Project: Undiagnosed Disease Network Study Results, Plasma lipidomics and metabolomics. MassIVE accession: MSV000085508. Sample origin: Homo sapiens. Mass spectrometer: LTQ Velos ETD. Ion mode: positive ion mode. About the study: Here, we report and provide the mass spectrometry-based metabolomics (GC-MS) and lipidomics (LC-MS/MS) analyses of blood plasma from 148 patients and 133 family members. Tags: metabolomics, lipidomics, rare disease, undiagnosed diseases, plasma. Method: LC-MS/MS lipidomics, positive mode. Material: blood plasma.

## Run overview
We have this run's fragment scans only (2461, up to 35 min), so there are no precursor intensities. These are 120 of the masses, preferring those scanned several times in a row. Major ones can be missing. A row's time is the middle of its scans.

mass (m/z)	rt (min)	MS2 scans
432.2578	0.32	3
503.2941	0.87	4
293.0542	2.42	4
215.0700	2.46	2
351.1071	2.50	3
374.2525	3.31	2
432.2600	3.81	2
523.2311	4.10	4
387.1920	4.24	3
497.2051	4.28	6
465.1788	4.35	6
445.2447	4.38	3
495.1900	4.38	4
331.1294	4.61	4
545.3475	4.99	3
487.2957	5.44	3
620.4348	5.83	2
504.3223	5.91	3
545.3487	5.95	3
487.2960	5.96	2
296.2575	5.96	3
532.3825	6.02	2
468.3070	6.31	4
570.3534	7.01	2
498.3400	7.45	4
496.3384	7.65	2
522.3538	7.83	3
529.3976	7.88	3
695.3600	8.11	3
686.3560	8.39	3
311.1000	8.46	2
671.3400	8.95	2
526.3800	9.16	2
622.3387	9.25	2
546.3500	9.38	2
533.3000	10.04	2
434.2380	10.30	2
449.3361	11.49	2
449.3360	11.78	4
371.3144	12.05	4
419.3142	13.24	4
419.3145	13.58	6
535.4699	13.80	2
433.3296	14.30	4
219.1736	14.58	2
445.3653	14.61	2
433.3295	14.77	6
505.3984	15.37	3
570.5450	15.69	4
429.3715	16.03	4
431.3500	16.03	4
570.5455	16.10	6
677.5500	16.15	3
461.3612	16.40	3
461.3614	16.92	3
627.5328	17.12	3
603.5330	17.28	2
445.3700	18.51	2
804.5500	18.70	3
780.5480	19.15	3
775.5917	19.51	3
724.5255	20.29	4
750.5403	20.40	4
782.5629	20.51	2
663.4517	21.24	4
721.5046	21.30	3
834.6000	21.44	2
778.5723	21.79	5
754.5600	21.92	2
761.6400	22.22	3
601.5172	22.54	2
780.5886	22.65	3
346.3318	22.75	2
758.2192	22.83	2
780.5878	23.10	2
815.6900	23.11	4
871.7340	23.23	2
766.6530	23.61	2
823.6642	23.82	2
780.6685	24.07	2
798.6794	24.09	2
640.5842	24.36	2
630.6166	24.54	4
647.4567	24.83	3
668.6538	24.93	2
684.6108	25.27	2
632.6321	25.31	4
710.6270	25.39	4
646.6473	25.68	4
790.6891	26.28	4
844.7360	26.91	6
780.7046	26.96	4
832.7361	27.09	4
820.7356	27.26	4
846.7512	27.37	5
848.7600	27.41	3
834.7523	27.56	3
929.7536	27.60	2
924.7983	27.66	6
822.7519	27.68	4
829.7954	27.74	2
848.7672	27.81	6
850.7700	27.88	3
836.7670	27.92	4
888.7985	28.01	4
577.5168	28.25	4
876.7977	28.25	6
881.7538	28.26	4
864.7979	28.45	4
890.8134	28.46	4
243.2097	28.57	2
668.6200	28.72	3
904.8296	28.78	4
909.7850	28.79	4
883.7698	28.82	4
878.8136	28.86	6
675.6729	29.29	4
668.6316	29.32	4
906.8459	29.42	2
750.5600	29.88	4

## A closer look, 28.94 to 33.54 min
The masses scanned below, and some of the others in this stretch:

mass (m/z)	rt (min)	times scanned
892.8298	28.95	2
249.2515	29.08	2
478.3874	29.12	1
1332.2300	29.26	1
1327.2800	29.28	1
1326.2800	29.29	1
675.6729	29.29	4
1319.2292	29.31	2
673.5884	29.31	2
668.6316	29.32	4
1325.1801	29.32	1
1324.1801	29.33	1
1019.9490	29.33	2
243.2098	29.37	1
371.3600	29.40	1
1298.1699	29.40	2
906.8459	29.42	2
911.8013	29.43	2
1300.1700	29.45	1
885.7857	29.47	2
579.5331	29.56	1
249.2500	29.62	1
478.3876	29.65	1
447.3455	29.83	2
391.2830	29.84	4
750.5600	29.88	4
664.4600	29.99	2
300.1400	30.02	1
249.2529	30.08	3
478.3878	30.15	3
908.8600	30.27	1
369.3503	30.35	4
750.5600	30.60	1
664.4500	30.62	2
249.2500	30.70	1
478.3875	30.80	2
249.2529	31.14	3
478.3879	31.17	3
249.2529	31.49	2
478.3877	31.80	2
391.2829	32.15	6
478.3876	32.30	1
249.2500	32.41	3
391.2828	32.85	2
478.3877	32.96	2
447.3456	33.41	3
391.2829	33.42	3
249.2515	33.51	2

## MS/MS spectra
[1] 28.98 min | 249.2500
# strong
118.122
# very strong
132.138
No confident match or formula.

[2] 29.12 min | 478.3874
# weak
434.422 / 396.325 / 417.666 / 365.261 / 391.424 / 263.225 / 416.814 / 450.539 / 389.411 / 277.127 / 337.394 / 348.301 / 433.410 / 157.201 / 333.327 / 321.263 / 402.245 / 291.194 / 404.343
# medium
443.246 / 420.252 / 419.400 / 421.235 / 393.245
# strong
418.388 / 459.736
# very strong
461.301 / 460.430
Tentative composition C29H52NO4+.

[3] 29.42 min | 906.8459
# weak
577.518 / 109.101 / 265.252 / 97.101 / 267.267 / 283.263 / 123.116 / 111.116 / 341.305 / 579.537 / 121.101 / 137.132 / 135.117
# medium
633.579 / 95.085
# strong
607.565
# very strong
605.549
triacylglycerol; TG 54:1; C57H108O6; [M+NH4]+. Sum composition; the individual chains are not resolved.
Annotated peaks: 95.085 C7H11+; 97.101 C7H13+; 109.101 C8H13+; 111.116 C8H15+; 123.116 C9H15+; 265.252 C18H33O+; 267.267 C18H35O+; 283.263 C18H35O2+; 341.305 C21H41O3+; 577.518 C37H69O4+; 605.549 C39H73O4+; 607.565 C39H75O4+; 633.579 C41H77O4+

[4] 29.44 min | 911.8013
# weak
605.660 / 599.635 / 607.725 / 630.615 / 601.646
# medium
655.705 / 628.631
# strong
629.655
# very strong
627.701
Comes out with scan 3, and together they fit one molecule, C57H108O6, as [M+NH4]+ there and [M+Na]+ here. The ion is then C57H108NaO6+.

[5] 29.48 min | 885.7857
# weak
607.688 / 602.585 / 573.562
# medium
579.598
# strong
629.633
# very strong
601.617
Composition C55H106NaO6+; not identified further. This scan alone may not settle the call.

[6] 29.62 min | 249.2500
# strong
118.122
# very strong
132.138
Unknown.

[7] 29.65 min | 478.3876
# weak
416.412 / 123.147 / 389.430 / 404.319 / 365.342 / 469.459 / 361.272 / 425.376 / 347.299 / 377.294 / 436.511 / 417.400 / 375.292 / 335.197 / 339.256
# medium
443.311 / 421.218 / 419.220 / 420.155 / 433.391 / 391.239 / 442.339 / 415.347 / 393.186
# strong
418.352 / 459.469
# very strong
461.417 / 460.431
Tentative composition C29H52NO4+. This scan alone may not settle the call.

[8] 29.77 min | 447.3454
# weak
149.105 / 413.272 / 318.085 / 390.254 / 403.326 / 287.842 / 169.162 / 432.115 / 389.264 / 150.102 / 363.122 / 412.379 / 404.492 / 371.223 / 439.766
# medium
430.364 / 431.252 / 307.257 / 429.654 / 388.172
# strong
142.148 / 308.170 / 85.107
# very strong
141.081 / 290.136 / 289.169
Tentative composition C28H47O4+. This scan alone may not settle the call. Much of the strong signal is not assigned to this ion.

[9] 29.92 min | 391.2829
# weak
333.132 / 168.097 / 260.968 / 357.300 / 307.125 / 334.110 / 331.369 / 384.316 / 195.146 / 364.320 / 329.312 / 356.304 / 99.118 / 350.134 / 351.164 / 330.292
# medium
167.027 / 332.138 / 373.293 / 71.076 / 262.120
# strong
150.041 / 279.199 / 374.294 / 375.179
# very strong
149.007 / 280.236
Composition C24H39O4+; not identified further. This scan alone may not settle the call. Much of the strong signal is not assigned to this ion.

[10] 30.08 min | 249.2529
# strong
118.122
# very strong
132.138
Low-mass fragments fit 132.138 C7H18NO+, 118.122 C6H16NO+.

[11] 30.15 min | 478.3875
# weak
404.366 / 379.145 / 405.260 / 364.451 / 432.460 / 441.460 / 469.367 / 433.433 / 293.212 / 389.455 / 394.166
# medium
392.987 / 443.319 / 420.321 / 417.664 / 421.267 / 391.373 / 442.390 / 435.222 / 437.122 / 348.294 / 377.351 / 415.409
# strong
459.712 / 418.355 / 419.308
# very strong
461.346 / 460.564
Tentative composition C29H52NO4+.

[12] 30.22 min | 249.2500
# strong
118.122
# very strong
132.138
Unassigned.

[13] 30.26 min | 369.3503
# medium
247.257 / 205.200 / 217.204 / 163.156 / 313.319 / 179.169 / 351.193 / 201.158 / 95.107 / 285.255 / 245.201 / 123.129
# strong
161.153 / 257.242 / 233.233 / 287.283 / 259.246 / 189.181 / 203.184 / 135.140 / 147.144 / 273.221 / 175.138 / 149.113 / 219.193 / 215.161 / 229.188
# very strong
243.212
Composition C27H45+; not identified further. This scan alone may not settle the call. Much of the strong signal is not assigned to this ion.

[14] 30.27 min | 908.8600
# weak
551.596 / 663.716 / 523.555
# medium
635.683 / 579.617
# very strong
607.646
Composition C57H114NO6+; not identified further.

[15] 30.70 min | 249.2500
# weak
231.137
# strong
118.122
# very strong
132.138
Unassigned.

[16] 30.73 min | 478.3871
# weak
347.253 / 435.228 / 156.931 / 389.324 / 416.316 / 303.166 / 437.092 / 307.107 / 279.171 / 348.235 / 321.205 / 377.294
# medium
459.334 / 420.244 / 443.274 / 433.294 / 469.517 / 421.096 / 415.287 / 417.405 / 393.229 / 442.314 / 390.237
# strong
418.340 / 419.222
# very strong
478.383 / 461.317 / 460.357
Tentative composition C29H52NO4+. This scan alone may not settle the call.

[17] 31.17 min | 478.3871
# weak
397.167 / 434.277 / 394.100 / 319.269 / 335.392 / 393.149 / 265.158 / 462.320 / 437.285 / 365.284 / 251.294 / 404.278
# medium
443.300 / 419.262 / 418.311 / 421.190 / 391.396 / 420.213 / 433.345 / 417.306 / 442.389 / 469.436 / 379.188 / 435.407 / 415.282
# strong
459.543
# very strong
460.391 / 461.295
Tentative composition C29H52NO4+. This scan alone may not settle the call.

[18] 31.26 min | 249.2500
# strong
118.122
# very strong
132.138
No annotation.

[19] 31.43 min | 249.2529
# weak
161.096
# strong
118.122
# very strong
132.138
Low-mass fragments fit 132.138 C7H18NO+, 118.122 C6H16NO+.

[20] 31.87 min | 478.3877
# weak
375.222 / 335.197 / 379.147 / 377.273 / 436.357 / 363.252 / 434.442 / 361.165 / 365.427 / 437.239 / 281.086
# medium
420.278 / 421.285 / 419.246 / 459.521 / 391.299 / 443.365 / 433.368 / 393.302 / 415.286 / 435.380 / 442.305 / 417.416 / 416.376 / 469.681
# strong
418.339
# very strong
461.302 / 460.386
Tentative composition C29H52NO4+.

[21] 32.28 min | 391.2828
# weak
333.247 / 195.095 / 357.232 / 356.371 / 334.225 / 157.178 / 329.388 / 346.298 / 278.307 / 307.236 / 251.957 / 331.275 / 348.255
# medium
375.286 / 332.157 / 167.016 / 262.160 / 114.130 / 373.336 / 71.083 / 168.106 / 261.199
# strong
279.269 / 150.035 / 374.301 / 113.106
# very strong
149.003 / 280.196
Tentative composition C24H39O4+. This scan alone may not settle the call. Much of the strong signal is not assigned to this ion.

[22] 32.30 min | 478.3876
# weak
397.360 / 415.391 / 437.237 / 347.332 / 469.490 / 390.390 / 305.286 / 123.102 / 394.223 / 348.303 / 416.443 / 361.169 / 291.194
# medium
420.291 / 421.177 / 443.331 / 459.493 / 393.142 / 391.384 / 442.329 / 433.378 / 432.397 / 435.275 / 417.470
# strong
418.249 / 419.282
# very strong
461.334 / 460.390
Tentative composition C29H52NO4+. This scan alone may not settle the call.

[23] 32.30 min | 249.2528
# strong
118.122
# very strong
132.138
Low-mass fragments fit 132.138 C7H18NO+, 118.122 C6H16NO+.

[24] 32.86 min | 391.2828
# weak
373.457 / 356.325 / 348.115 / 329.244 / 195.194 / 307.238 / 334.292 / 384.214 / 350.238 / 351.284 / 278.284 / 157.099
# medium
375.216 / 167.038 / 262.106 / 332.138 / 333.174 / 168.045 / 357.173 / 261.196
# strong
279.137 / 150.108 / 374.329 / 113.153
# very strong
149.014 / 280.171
Tentative composition C24H39O4+. Much of the strong signal is not assigned to this ion.

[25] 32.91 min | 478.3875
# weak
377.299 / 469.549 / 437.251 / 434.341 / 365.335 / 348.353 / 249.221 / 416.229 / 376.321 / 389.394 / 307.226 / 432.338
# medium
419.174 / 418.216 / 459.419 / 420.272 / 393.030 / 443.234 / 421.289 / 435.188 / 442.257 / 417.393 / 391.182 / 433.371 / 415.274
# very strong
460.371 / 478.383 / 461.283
Tentative composition C29H52NO4+. This scan alone may not settle the call.

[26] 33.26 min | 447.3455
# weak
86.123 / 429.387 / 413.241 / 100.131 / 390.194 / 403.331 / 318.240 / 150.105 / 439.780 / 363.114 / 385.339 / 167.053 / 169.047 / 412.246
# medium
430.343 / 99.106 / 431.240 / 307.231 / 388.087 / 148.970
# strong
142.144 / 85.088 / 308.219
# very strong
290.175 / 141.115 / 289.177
Tentative composition C28H47O4+. Much of the strong signal is not assigned to this ion.

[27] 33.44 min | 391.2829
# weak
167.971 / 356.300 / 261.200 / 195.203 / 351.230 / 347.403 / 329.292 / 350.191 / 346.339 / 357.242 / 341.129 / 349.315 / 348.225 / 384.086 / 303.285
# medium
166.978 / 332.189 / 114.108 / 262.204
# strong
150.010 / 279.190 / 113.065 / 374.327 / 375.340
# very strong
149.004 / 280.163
Tentative composition C24H39O4+. Much of the strong signal is not assigned to this ion.

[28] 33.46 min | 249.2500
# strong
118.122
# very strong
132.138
No annotation.

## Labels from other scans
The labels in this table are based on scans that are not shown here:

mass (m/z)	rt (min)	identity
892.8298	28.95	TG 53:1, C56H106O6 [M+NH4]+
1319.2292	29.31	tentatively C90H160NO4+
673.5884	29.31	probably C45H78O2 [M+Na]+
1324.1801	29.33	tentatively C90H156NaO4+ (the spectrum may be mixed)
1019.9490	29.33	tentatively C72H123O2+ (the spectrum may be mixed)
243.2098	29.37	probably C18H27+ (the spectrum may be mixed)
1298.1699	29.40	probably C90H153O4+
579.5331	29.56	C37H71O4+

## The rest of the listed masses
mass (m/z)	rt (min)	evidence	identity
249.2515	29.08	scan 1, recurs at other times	no label (perhaps background, or a peak's tail)
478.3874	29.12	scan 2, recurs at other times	tentatively C29H52NO4+ (perhaps background, or a peak's tail)
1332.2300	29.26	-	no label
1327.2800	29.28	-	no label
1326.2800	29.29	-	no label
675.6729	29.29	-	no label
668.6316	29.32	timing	probably [M+NH4]+ of the molecule that gives 673.5884 (C45H78O2)
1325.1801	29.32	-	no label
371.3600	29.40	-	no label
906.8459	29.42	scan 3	TG 54:1, C57H108O6 [M+NH4]+
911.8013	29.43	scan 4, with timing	probably [M+Na]+ of the molecule that gives 906.8459 (TG 54:1)
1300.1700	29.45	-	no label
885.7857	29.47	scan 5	probably C55H106NaO6+
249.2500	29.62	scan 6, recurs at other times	no label (perhaps background, or a peak's tail)
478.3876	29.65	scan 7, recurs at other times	tentatively C29H52NO4+ (perhaps background, or a peak's tail)
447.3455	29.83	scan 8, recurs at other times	tentatively C28H47O4+ (the spectrum may be mixed) (perhaps background, or a peak's tail)
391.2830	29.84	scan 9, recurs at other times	probably C24H39O4+ (the spectrum may be mixed) (perhaps background, or a peak's tail)
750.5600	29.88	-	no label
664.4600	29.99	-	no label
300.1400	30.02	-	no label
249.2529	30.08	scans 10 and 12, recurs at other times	no label (perhaps background, or a peak's tail)
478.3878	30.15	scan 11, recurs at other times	tentatively C29H52NO4+ (perhaps background, or a peak's tail)
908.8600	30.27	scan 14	probably C57H114NO6+
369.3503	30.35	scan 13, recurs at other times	probably C27H45+ (the spectrum may be mixed) (perhaps background, or a peak's tail)
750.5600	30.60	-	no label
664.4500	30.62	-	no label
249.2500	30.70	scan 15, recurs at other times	no label (perhaps background, or a peak's tail)
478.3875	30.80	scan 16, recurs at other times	tentatively C29H52NO4+ (perhaps background, or a peak's tail)
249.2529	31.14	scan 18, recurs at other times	no label (perhaps background, or a peak's tail)
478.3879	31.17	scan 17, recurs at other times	tentatively C29H52NO4+ (perhaps background, or a peak's tail)
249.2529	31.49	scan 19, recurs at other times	no label (perhaps background, or a peak's tail)
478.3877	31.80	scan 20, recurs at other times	tentatively C29H52NO4+ (perhaps background, or a peak's tail)
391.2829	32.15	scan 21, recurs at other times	tentatively C24H39O4+ (the spectrum may be mixed) (perhaps background, or a peak's tail)
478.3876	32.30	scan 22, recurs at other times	tentatively C29H52NO4+ (perhaps background, or a peak's tail)
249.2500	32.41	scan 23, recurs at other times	no label (perhaps background, or a peak's tail)
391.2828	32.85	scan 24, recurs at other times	tentatively C24H39O4+ (the spectrum may be mixed) (perhaps background, or a peak's tail)
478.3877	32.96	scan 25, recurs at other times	tentatively C29H52NO4+ (perhaps background, or a peak's tail)
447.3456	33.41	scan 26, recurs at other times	tentatively C28H47O4+ (the spectrum may be mixed) (perhaps background, or a peak's tail)
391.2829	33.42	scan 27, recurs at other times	tentatively C24H39O4+ (the spectrum may be mixed) (perhaps background, or a peak's tail)
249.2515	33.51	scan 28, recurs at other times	no label (perhaps background, or a peak's tail)

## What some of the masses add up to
- At 29.31 min, 2 masses probably come from one molecule, C45H78O2: 673.5884 [M+Na]+ and 668.6316 [M+NH4]+.
- At 29.42 min, 2 masses probably come from one molecule, TG 54:1 (C57H108O6): 906.8459 [M+NH4]+ and 911.8013 [M+Na]+.